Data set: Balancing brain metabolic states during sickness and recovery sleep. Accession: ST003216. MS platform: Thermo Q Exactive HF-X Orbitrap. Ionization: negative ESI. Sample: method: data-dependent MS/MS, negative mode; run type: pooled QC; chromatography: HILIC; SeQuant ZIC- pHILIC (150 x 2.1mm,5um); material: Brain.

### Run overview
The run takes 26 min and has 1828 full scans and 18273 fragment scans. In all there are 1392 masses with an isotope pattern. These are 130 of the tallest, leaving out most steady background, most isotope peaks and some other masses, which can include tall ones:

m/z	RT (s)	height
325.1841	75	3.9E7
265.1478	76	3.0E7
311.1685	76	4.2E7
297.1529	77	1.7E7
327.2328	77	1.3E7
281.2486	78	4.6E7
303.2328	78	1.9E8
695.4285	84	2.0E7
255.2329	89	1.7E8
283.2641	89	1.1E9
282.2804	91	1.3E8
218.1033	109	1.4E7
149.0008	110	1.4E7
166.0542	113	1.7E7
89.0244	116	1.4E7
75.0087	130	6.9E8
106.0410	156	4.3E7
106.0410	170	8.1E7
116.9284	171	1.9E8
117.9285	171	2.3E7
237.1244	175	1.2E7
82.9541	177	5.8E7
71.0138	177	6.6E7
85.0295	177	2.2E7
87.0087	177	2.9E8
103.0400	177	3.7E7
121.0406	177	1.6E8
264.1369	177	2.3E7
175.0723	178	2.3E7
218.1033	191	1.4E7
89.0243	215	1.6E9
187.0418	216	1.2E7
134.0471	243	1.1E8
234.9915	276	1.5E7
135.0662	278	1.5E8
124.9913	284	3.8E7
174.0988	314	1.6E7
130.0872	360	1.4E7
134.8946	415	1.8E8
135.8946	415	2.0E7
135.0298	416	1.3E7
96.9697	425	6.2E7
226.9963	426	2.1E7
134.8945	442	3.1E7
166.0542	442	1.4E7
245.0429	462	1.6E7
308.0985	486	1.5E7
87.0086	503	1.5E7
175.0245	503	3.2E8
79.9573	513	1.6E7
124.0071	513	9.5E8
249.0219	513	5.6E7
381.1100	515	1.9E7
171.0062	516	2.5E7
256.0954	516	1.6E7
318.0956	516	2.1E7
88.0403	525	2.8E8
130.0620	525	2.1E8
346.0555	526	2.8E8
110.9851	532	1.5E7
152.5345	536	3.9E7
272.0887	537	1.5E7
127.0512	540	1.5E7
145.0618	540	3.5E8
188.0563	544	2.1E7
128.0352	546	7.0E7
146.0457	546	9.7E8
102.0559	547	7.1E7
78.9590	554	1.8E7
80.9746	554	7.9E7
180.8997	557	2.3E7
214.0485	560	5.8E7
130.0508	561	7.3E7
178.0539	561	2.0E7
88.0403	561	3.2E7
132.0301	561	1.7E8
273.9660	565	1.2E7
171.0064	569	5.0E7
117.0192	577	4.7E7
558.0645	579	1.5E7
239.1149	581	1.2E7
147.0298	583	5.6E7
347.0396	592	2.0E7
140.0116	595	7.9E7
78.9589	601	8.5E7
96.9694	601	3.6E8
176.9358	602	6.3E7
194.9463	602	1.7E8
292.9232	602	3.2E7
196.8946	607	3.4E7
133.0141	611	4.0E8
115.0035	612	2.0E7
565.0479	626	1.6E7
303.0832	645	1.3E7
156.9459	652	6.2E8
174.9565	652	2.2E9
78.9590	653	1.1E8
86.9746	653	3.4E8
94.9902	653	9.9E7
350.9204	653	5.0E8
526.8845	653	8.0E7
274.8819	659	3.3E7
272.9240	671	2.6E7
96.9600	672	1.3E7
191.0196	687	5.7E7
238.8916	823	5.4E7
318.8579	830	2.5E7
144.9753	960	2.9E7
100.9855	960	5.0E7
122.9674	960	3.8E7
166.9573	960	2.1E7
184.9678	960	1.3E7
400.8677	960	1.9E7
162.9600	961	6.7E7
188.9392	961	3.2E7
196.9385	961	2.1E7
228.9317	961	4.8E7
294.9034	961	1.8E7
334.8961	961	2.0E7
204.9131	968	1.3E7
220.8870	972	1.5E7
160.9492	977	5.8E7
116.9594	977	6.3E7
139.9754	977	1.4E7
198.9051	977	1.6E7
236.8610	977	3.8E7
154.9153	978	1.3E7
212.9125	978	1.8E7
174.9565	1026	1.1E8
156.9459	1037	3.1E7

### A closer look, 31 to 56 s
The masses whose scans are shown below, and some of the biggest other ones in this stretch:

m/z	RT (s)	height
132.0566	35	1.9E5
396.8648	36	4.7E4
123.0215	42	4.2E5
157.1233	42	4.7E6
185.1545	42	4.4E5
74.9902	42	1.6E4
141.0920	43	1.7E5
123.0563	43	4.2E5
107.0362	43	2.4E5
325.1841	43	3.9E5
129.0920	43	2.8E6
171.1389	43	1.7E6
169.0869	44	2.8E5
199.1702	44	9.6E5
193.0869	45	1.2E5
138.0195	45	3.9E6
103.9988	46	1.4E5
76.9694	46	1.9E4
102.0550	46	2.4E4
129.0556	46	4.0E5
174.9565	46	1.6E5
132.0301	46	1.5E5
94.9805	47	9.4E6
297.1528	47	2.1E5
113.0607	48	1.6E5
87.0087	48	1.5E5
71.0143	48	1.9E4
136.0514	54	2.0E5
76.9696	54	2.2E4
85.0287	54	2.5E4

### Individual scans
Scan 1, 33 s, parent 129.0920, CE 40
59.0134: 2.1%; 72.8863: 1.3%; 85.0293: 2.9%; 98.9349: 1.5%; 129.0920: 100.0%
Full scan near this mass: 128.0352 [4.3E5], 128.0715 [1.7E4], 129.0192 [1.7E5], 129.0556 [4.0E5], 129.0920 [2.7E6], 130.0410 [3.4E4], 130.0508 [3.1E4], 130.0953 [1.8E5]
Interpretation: C7H13O2-; most likely C7H14O2 as [M-H]-. No structure assigned.
Peak assignments: 59.0134 C2H3O2- (C5H10 lost) | 85.0293 C4H5O2- (C3H8 lost) | 129.0920 C7H13O2- precursor

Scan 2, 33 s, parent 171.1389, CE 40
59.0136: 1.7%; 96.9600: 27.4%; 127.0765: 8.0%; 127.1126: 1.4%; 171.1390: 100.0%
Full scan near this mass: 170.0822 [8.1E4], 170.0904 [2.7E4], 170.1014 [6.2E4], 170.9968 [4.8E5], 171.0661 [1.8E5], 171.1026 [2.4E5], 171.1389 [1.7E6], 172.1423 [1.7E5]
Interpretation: C10H19O2-; most likely C10H20O2 as [M-H]-. No structure assigned.

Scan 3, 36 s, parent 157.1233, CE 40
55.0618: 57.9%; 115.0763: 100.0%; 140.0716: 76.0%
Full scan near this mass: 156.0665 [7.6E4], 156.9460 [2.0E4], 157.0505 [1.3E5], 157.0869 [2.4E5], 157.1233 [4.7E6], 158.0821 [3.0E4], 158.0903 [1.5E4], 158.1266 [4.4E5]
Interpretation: C9H17O2-; most likely C9H18O2 as [M-H]-. No structure assigned. Much of the strong signal is not assigned to this ion.

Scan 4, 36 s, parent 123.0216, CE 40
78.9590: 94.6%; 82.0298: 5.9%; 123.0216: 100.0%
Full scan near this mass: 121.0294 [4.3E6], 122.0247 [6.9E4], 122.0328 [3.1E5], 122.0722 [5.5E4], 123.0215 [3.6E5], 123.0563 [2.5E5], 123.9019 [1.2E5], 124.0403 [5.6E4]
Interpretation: C3H8O3P-; most likely C3H9O3P as [M-H]-. No structure assigned.
Ranked candidates for C3H9O3P [M-H]-: 28% propylphosphonic acid, CCCP(=O)(O)O | 9% propan-2-ylphosphonic acid, CC(C)P(=O)(O)O | 63% other
Peak assignments: 78.9590 O3P- (C3H8 lost) | 123.0216 C3H8O3P- precursor

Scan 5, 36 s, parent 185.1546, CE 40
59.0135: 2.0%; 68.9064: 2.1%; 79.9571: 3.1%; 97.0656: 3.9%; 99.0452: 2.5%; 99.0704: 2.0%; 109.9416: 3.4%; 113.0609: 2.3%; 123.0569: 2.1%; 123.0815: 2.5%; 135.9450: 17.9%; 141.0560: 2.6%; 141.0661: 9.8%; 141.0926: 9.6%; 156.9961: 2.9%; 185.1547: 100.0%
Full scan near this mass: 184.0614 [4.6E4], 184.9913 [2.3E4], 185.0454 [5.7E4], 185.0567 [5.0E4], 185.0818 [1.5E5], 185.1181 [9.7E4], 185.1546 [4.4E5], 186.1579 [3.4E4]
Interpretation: C11H21O2-; most likely C11H22O2 as [M-H]-. No structure assigned.

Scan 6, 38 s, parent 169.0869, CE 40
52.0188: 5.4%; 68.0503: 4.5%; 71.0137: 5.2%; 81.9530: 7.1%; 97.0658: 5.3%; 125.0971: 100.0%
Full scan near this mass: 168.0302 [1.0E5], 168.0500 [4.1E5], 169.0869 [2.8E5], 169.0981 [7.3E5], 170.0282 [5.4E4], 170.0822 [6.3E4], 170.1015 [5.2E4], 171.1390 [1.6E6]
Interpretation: Losses from the precursor: CO2 to 125.0971. Candidate ion formulas, none certain: C9H13O3- 0.72. The first would be C9H14O3 as [M-H]-. If C9H13O3-: assigned ions: 125.0971 C8H13O-, 97.0658 C6H9O-, 71.0137 C3H3O2-. The spectrum may be mixed.

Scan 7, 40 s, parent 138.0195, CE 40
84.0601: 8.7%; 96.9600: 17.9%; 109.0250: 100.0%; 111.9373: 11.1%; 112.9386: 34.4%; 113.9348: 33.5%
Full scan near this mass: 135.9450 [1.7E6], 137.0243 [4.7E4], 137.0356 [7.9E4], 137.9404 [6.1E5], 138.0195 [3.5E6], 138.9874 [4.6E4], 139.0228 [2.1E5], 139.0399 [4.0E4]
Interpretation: C6H4NO3-; most likely C6H5NO3 as [M-H]-. No structure assigned. Much of the strong signal is not assigned to this ion.

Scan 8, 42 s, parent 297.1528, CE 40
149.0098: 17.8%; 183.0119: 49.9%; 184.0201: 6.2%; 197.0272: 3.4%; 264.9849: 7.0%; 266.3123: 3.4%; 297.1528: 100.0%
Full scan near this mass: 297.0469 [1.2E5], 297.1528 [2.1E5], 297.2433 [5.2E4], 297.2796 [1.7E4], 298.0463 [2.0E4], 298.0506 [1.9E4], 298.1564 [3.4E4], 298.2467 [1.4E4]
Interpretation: Composition C16H25O3S-; not identified further. Likely class: Benzene and substituted derivatives.
Peak assignments: 183.0119 C8H7O3S- (C8H18 lost) | 184.0201 C8H8O3S-• | 197.0272 C9H9O3S- (C7H16 lost) | 297.1528 C16H25O3S- precursor

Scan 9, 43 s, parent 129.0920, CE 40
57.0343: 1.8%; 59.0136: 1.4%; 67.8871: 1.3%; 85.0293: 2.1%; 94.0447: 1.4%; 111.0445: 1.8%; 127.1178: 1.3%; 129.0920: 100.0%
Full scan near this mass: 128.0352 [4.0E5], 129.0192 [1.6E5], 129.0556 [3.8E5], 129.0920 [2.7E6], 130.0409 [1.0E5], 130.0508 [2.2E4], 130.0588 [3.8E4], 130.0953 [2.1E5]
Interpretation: Composition C7H13O2-; not identified further. This scan alone may not settle the call.

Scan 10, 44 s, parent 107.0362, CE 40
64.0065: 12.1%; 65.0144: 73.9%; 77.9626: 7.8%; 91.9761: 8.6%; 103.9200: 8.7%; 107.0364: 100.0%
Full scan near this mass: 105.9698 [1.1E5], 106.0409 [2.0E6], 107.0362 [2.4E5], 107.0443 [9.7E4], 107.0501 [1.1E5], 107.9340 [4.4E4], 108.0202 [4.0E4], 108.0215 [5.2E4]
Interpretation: C4H3N4-; most likely C4H4N4 as [M-H]-. No structure assigned.
Peak assignments: 64.0065 C3N2-• | 65.0144 C3HN2- (CH2N2 lost) | 107.0364 C4H3N4- precursor

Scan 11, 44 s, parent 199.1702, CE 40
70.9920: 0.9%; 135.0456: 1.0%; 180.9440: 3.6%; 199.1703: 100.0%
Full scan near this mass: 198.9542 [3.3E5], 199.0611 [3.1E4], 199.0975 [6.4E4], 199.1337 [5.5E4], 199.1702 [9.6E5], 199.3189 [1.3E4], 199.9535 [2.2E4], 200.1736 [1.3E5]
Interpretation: C12H23O2-; most likely C12H24O2 as [M-H]-. No structure assigned.

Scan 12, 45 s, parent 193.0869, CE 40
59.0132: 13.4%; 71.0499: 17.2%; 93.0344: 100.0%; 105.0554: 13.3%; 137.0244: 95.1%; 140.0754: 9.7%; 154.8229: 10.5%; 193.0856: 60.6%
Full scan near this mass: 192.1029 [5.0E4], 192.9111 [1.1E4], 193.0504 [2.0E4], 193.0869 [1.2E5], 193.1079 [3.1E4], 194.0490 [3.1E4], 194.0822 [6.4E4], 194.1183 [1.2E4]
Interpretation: C11H13O3-; most likely C11H14O3 as [M-H]-. No structure assigned. Likely class: Benzene and substituted derivatives.
Peak assignments: 59.0132 C2H3O2- (C9H10O lost) | 71.0499 C4H7O- (C7H6O2 lost) | 93.0344 C6H5O- (C5H8O2 lost) | 105.0554 C4H9O3- (C7H4 lost) | 137.0244 C7H5O3- (C4H8 lost) | 193.0856 C11H13O3- precursor

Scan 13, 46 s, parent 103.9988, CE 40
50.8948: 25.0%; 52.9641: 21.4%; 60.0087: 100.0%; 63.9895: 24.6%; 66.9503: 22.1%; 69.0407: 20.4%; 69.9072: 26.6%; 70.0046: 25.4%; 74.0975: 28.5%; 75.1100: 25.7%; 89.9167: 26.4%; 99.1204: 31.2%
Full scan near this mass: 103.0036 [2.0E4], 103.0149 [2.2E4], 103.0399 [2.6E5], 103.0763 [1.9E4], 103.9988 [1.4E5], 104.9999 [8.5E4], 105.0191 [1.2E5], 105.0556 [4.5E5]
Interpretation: Losses from the precursor: CO2 to 60.0087.

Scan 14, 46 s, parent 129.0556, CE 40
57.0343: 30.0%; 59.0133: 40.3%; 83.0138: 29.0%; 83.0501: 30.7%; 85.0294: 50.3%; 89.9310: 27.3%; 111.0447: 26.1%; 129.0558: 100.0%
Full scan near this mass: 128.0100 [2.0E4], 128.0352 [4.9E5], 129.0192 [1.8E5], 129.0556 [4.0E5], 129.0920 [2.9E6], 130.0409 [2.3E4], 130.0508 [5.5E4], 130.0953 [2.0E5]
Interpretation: Composition C6H9O3-; not identified further.
Peak assignments: 57.0343 C3H5O- (C3H4O2 lost) | 59.0133 C2H3O2- (C4H6O lost) | 83.0138 C4H3O2- (C2H6O lost) | 83.0501 C5H7O- (CH2O2 lost) | 85.0294 C4H5O2- (C2H4O lost) | 111.0447 C6H7O2- (H2O lost) | 129.0558 C6H9O3- precursor

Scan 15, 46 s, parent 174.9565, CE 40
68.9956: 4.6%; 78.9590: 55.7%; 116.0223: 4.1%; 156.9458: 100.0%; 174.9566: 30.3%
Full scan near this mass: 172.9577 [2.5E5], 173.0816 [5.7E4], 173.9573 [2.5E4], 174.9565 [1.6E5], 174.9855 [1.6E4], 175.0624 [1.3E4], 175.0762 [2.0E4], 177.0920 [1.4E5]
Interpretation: [M-H]- of CH6O6P2; a weak lead is Medronic acid, O=P(O)(O)CP(=O)(O)O or something close to it. Likely class: Organic phosphonic acids and derivatives.
Ranked candidates for CH6O6P2 [M-H]-: 46% Medronic acid, O=P(O)(O)CP(=O)(O)O | 4% [hydroxy(hydroxymethyl)phosphoryl]phosphonic acid, O=P(O)(O)P(=O)(O)CO | 50% other
Peak assignments: 78.9590 O3P- (CH5O3P lost) | 156.9458 CH3O5P2- (H2O lost) | 174.9566 CH5O6P2- precursor

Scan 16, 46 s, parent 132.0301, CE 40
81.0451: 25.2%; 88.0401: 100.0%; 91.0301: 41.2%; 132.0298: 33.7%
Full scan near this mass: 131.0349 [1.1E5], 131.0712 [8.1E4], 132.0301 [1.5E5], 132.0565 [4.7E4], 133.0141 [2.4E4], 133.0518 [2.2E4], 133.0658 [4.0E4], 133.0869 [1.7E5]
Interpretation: Composition C4H6NO4-; not identified further.
Peak assignments: 88.0401 C3H6NO2- (CO2 lost) | 132.0298 C4H6NO4- precursor

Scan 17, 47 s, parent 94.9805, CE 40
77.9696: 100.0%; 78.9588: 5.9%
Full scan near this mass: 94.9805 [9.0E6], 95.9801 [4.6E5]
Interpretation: Tentative composition CH3O3S-. This spectrum alone may not be enough to confirm it. Much of the strong signal is not assigned to this ion.

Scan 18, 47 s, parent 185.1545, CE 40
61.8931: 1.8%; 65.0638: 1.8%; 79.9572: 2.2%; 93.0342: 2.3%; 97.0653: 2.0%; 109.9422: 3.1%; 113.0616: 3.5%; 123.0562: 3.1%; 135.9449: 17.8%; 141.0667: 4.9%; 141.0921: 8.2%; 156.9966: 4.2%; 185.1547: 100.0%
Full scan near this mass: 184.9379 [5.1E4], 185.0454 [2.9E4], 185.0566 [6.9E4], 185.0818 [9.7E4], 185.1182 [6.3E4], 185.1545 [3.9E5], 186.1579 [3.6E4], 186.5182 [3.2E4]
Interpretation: C11H21O2-; most likely C11H22O2 as [M-H]-. No structure assigned.

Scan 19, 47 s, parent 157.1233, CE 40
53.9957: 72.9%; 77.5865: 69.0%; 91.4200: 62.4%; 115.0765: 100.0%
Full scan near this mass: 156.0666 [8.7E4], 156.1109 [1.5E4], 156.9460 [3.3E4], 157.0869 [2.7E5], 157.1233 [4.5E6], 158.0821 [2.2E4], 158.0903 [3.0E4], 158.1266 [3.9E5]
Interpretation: Composition C9H17O2-; not identified further. This scan alone may not settle the call. Much of the strong signal is not assigned to this ion.

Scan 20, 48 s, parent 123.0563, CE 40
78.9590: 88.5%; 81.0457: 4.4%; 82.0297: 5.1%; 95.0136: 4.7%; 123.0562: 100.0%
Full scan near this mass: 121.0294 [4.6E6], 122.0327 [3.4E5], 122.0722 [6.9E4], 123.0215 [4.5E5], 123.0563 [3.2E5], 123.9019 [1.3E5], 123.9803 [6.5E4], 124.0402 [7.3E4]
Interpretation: C6H7N2O-; most likely C6H8N2O as [M-H]-. No structure assigned. The spectrum may be mixed.

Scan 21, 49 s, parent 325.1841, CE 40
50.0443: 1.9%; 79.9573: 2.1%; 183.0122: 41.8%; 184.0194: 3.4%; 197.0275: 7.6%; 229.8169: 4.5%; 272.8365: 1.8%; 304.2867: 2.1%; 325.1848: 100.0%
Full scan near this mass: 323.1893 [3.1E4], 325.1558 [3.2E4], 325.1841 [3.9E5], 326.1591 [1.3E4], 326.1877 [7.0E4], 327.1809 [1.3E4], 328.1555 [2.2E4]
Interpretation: [M-H]- of C18H30O3S; a weak lead is 4-dodecan-6-ylbenzenesulfonic acid, CCCCCCC(CCCCC)c1ccc(S(=O)(=O)O)cc1 or something close to it. Likely class: Benzene and substituted derivatives.
Peak assignments: 183.0122 C8H7O3S- (C10H22 lost) | 197.0275 C9H9O3S- (C9H20 lost) | 325.1848 C18H29O3S- precursor

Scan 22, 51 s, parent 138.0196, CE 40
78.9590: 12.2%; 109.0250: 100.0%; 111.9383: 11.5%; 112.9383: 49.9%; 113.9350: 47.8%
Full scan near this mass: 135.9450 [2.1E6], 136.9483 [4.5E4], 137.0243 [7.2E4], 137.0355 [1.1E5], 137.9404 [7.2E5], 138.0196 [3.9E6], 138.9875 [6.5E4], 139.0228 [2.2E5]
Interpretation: C6H4NO3-; most likely C6H5NO3 as [M-H]-. No structure assigned. Much of the strong signal is not assigned to this ion.

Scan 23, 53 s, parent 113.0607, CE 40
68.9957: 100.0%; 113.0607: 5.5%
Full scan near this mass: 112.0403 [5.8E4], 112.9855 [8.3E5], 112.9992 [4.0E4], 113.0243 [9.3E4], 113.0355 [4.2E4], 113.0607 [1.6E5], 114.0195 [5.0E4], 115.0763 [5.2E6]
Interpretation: C6H9O2-; most likely C6H10O2 as [M-H]-. No structure assigned. Much of the strong signal is not assigned to this ion. The spectrum may be mixed.

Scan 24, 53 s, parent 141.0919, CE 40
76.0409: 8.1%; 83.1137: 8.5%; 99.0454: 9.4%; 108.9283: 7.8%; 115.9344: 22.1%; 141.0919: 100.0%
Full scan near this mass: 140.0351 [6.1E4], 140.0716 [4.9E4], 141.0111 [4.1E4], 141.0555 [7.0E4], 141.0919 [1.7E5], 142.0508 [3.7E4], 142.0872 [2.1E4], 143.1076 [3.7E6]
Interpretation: C8H13O2-; most likely C8H14O2 as [M-H]-. No structure assigned. The spectrum may be mixed.

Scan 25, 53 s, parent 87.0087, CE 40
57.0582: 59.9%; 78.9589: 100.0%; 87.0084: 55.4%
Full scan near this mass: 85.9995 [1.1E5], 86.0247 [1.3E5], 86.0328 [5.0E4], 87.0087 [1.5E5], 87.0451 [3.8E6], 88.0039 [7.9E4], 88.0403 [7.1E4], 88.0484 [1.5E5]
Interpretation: Composition C3H3O3-; not identified further. This ion alone may not settle the call. The spectrum may be mixed.

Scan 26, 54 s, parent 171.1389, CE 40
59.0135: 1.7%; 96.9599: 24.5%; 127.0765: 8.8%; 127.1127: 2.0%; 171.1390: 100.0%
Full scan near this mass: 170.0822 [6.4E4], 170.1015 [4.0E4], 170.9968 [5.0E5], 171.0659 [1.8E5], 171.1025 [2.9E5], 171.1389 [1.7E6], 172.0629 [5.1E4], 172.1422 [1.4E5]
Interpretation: C10H19O2-; most likely C10H20O2 as [M-H]-. No structure assigned.

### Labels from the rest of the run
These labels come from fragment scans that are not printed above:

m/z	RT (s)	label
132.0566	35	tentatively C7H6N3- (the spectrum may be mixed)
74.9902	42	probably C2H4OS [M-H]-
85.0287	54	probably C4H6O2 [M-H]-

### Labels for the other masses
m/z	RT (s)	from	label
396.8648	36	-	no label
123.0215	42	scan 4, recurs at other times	probably C3H9O3P [M-H]- (perhaps background, or a peak's tail)
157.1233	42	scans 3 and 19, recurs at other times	probably C9H18O2 [M-H]- (the spectrum may be mixed) (perhaps background, or a peak's tail)
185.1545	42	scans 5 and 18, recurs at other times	probably C11H22O2 [M-H]- (perhaps background, or a peak's tail)
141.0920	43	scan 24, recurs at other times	probably C8H14O2 [M-H]- (the spectrum may be mixed) (perhaps background, or a peak's tail)
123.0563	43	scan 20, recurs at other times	probably C6H8N2O [M-H]- (the spectrum may be mixed) (perhaps background, or a peak's tail)
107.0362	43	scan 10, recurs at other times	probably C4H4N4 [M-H]- (perhaps background, or a peak's tail)
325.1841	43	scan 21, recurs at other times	tentatively 4-dodecan-6-ylbenzenesulfonic acid or an isomer, C18H30O3S [M-H]-, usually a lab contaminant (perhaps background, or a peak's tail)
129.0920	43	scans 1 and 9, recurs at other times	probably C7H14O2 [M-H]- (perhaps background, or a peak's tail)
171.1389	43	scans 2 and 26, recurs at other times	probably C10H20O2 [M-H]- (perhaps background, or a peak's tail)
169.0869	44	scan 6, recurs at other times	no label (perhaps background, or a peak's tail)
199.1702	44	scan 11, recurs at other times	probably C12H24O2 [M-H]- (perhaps background, or a peak's tail)
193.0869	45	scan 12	probably C11H14O3 [M-H]-
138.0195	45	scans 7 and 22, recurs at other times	probably C6H5NO3 [M-H]- (the spectrum may be mixed) (perhaps background, or a peak's tail)
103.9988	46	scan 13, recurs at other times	no label (perhaps background, or a peak's tail)
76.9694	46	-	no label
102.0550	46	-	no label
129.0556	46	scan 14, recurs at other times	C6H9O3- (perhaps background, or a peak's tail)
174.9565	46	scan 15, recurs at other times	tentatively Medronic acid or an isomer, CH6O6P2 [M-H]- (perhaps background, or a peak's tail)
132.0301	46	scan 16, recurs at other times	C4H6NO4- (perhaps background, or a peak's tail)
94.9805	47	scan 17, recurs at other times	tentatively CH3O3S- (the spectrum may be mixed) (perhaps background, or a peak's tail)
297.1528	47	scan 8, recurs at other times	C16H25O3S- (perhaps background, or a peak's tail)
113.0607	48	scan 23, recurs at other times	probably C6H10O2 [M-H]- (the spectrum may be mixed) (perhaps background, or a peak's tail)
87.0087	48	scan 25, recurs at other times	probably C3H3O3- (the spectrum may be mixed) (perhaps background, or a peak's tail)
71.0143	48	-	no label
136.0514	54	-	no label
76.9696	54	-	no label